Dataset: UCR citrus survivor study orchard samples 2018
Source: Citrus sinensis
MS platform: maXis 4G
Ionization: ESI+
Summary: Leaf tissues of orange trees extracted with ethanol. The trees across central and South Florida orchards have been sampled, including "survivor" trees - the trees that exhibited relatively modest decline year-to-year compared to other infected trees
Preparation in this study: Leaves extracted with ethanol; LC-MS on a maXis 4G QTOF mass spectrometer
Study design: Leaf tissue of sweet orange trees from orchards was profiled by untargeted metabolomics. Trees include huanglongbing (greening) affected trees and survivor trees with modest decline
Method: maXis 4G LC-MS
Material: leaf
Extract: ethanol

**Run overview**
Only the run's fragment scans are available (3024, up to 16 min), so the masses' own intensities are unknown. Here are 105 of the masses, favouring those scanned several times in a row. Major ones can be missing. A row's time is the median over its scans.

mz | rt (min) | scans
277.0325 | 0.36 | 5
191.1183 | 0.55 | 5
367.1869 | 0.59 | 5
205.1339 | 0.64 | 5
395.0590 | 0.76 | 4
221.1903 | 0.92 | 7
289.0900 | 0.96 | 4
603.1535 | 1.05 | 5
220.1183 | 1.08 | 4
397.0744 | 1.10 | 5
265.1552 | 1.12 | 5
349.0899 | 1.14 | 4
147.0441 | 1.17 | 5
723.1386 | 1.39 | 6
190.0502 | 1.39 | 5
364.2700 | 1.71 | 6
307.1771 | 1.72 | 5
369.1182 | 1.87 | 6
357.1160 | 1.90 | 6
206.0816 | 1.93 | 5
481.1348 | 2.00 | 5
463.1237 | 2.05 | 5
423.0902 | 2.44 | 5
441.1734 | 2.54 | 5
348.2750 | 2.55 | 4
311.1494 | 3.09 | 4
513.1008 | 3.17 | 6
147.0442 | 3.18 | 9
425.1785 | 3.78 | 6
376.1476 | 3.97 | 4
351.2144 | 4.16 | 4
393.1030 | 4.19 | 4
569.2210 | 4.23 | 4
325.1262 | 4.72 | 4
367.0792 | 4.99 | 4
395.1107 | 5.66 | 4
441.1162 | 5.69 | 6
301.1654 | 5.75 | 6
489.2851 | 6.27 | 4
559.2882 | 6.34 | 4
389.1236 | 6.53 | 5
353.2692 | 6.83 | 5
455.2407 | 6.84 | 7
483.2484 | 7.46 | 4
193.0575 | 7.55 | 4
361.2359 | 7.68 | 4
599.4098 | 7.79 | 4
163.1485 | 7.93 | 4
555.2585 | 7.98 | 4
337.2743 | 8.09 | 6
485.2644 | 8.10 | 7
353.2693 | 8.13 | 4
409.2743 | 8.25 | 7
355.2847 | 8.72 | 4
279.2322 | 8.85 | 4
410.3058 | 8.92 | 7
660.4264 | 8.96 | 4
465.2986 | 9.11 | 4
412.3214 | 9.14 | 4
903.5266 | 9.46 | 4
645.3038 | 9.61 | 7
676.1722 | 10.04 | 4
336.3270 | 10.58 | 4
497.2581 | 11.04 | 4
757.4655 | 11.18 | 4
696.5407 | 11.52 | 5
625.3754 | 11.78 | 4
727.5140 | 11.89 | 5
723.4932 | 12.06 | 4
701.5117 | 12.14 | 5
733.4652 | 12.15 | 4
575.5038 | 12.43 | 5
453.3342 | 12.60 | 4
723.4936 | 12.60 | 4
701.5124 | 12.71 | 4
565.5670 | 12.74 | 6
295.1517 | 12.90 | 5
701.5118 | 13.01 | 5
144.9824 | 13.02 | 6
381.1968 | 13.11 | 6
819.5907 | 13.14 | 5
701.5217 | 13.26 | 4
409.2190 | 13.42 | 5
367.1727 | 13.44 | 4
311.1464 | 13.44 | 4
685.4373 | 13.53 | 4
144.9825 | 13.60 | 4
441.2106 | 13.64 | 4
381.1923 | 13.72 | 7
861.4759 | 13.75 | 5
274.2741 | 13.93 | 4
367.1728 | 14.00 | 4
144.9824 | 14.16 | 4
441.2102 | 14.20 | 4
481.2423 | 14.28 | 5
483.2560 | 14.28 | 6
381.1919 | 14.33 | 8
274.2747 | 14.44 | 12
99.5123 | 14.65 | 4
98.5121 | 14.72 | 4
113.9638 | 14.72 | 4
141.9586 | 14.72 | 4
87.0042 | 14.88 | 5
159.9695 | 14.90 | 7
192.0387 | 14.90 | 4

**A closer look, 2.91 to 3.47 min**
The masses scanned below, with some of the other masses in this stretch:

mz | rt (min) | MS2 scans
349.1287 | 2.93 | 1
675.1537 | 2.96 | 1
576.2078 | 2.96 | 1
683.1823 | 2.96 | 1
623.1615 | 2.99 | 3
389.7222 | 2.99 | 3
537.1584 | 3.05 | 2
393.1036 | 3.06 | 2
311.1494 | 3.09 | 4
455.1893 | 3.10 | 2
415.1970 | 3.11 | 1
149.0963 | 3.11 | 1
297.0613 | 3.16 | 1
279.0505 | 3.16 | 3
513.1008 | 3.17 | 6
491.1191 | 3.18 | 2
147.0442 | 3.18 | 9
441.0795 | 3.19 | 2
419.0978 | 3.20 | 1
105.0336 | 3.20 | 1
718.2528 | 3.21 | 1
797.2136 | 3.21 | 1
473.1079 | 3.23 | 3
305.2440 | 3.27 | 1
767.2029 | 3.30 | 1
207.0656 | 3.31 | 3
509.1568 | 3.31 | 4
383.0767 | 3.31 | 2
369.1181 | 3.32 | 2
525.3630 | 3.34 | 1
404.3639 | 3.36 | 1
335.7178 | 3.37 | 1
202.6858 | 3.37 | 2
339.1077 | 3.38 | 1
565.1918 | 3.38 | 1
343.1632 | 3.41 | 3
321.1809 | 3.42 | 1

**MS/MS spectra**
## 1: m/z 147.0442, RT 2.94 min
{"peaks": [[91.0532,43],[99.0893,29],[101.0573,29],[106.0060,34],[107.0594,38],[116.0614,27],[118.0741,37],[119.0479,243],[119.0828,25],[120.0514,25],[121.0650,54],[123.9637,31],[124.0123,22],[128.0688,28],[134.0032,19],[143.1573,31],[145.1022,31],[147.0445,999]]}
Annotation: Ion formula C9H7O2+; adduct and structure open.

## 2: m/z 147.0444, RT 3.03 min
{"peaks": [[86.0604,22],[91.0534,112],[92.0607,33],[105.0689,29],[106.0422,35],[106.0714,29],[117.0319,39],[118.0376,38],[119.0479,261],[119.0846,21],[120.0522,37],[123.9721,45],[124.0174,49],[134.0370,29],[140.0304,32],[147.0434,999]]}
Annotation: Ion formula C9H7O2+; adduct and structure open. A better scan would help confirm this.

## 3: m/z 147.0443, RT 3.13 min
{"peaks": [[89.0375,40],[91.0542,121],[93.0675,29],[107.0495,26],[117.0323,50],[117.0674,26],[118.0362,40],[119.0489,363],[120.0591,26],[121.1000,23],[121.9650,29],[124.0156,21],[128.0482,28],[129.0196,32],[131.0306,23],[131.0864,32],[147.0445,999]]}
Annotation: Ion formula C9H7O2+; adduct and structure open. A better scan would help confirm this.

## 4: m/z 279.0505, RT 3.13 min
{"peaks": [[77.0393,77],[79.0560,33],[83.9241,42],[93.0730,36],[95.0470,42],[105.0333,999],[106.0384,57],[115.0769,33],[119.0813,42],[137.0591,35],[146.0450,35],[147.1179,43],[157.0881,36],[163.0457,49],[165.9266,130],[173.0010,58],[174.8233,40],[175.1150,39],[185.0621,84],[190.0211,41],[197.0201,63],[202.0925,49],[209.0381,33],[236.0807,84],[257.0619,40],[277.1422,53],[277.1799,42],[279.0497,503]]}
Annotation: Tentative composition C13H11O7+.

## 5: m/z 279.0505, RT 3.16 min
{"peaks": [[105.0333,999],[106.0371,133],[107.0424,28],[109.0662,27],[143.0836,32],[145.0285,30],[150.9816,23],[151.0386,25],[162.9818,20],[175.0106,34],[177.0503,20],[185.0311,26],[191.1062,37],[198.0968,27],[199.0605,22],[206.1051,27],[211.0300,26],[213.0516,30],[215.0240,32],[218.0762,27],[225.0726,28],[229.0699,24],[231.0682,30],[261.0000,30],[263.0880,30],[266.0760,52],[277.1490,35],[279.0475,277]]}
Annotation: Tentative composition C13H11O7+.

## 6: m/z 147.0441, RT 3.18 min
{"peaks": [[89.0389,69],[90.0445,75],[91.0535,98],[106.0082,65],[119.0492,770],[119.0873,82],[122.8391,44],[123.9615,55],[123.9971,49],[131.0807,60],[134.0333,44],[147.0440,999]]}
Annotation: Ion formula C9H7O2+; adduct and structure open. A better scan would help confirm this.

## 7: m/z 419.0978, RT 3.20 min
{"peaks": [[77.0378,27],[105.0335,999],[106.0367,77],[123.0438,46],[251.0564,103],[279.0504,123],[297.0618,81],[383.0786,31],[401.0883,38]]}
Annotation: Ion formula C20H19O10+; adduct and structure open.

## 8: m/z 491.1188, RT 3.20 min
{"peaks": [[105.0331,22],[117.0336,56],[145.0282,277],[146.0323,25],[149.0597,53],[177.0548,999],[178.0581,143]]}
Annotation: Ion formula C23H23O12+; adduct and structure open.

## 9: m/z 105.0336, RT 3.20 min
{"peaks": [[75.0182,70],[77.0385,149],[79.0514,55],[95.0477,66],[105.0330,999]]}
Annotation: C7H5O+; most likely C7H4O as [M+H]+. No structure assigned.

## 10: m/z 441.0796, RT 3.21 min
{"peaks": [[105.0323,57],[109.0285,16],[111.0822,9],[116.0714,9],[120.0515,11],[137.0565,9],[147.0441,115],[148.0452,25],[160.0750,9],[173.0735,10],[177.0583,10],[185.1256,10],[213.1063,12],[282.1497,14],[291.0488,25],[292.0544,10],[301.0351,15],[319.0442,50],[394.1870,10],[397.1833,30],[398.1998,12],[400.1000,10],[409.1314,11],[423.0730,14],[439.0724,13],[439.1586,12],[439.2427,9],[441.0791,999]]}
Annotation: Tentative composition C20H18NaO10+.

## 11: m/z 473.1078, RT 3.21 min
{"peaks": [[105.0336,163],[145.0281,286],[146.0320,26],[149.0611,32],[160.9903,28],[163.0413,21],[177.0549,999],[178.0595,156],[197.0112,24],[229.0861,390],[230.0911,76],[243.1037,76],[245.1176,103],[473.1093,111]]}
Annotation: Tentative composition C23H21O11+.

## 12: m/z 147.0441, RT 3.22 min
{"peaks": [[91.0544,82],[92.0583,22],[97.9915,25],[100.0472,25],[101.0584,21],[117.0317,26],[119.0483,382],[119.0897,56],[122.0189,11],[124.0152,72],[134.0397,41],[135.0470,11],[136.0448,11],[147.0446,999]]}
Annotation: Ion formula C9H7O2+; adduct and structure open. A better scan would help confirm this.

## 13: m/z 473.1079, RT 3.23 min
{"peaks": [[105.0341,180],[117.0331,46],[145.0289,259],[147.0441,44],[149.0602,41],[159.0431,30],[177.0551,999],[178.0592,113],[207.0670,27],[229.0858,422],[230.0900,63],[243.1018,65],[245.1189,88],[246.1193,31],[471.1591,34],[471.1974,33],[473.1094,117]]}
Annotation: Tentative composition C23H21O11+.

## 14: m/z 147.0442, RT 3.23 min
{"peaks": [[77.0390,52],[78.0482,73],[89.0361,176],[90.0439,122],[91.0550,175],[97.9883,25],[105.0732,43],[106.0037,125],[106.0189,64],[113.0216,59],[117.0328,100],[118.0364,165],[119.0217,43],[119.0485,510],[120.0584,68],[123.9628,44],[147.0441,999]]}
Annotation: Ion formula C9H7O2+; adduct and structure open.

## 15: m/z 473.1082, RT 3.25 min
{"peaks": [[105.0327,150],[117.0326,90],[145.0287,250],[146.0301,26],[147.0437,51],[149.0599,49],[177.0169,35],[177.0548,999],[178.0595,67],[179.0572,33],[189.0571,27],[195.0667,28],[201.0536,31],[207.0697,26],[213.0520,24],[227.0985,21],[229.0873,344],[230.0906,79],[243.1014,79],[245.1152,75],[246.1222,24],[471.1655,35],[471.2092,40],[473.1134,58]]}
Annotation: Tentative composition C23H21O11+. Another ion of the same compound would help confirm this.

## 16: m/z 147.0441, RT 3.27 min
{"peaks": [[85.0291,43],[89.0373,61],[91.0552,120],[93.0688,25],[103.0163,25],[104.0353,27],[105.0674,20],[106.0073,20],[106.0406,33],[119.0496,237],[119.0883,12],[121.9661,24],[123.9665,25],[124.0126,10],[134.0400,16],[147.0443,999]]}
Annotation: Ion formula C9H7O2+; adduct and structure open. A better scan would help confirm this.

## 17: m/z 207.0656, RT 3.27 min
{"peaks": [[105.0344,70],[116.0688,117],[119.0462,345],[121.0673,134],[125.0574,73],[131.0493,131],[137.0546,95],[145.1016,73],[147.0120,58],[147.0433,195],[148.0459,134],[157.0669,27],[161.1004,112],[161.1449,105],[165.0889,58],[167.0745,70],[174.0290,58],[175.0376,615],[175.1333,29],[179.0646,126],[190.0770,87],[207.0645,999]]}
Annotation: C11H11O4+; most likely C11H10O4 as [M+H]+. No structure assigned.

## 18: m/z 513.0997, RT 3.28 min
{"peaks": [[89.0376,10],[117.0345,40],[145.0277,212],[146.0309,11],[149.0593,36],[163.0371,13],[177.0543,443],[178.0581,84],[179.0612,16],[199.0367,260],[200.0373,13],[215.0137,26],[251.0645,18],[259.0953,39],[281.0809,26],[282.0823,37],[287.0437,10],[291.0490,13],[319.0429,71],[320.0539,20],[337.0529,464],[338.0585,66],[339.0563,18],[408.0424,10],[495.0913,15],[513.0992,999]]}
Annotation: C23H22NaO12+; most likely C23H22O12 as [M+Na]+. No structure assigned.

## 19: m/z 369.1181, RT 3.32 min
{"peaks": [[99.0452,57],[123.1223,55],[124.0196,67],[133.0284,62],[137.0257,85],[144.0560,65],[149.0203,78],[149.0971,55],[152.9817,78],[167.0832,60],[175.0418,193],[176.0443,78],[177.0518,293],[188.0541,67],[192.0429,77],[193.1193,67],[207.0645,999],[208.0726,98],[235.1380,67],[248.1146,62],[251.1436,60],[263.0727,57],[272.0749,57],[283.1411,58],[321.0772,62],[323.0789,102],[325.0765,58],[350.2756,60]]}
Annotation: C17H21O9+; most likely C17H20O9 as [M+H]+. No structure assigned. A better scan would help confirm this.

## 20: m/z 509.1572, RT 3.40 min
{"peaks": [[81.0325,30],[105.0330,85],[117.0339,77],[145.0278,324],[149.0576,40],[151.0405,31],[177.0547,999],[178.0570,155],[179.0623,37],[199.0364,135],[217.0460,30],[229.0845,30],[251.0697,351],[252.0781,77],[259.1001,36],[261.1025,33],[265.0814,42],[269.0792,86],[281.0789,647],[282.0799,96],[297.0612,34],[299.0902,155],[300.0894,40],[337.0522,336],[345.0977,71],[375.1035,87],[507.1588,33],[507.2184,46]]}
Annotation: C24H27O12+; most likely C24H26O12 as [M+H]+. No structure assigned. The selected precursor is its M+2 isotope peak.

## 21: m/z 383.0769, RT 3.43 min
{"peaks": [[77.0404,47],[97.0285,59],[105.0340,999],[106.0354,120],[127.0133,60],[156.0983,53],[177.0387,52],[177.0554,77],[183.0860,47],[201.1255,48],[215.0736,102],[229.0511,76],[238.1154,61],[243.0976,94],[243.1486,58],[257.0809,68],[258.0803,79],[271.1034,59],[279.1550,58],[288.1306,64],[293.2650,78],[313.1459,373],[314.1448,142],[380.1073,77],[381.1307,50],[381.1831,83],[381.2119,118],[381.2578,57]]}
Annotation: Tentative composition C20H15O8+. A better scan would help confirm this.
Chance of each structure for C20H14O8 [M+H]+: (3,8-diacetyloxy-2-oxochromen-4-yl) benzoate, CC(=O)Oc1c(OC(=O)c2ccccc2)c2cccc(OC(C)=O)c2oc1=O, p=0.12 | (4,8-diacetyloxy-2-oxochromen-3-yl) benzoate, CC(=O)Oc1c(OC(=O)c2ccccc2)c(=O)oc2c(OC(C)=O)cccc12, p=0.11 | (4,5-diacetyloxy-2-oxochromen-3-yl) benzoate, CC(=O)Oc1cccc2oc(=O)c(OC(=O)c3ccccc3)c(OC(C)=O)c12, p=0.08 | (3,7-diacetyloxy-2-oxochromen-4-yl) benzoate, CC(=O)Oc1ccc2c(OC(=O)c3ccccc3)c(OC(C)=O)c(=O)oc2c1, p=0.06 | (3,5-diacetyloxy-2-oxochromen-4-yl) benzoate, CC(=O)Oc1c(OC(=O)c2ccccc2)c2c(OC(C)=O)cccc2oc1=O, p=0.06 | something else, p=0.57

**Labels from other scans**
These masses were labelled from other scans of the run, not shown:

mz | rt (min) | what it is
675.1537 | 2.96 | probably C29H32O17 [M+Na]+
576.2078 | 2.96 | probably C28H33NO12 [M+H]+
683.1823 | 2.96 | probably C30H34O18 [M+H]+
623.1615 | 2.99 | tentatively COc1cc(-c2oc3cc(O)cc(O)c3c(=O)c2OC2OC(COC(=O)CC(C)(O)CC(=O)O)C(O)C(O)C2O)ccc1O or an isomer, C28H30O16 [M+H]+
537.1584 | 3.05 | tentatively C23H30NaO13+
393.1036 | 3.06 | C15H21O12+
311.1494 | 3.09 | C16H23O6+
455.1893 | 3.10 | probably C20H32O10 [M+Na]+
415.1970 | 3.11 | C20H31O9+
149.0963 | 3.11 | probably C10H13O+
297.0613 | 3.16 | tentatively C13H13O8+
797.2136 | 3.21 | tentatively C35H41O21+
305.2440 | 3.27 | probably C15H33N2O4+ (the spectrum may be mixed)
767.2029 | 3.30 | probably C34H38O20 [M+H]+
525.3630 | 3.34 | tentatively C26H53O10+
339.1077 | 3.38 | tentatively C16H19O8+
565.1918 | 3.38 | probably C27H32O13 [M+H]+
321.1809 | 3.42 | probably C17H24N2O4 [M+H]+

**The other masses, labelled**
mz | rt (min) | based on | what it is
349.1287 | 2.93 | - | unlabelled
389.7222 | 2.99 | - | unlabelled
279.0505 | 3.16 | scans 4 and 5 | tentatively C13H11O7+
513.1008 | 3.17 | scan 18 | probably C23H22O12 [M+Na]+
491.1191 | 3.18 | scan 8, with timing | probably [M+H]+ of the molecule that gives 513.1008 (C23H22O12)
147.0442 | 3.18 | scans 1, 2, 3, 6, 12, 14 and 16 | probably C9H7O2+
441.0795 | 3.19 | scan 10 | tentatively C20H18NaO10+
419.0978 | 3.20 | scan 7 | C20H19O10+
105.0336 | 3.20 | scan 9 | probably C7H4O [M+H]+
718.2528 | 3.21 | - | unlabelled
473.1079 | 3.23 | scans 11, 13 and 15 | tentatively C23H21O11+
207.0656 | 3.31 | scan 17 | probably C11H10O4 [M+H]+
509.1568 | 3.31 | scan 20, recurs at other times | perhaps an isotope peak of C24H27O12+ (perhaps background, or a peak's tail)
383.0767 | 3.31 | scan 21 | tentatively C20H15O8+
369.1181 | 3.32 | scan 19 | probably C17H20O9 [M+H]+
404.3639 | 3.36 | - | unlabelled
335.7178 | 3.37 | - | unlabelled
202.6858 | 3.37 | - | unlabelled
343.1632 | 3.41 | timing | probably [M+Na]+ of the molecule that gives 321.1809 (C17H24N2O4)

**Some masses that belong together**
- At 3.17 min, 2 masses probably come from one molecule, C23H22O12: 513.1008 [M+Na]+ and 491.1191 [M+H]+.
- At 3.42 min, 2 masses probably come from one molecule, C17H24N2O4: 321.1809 [M+H]+ and 343.1632 [M+Na]+.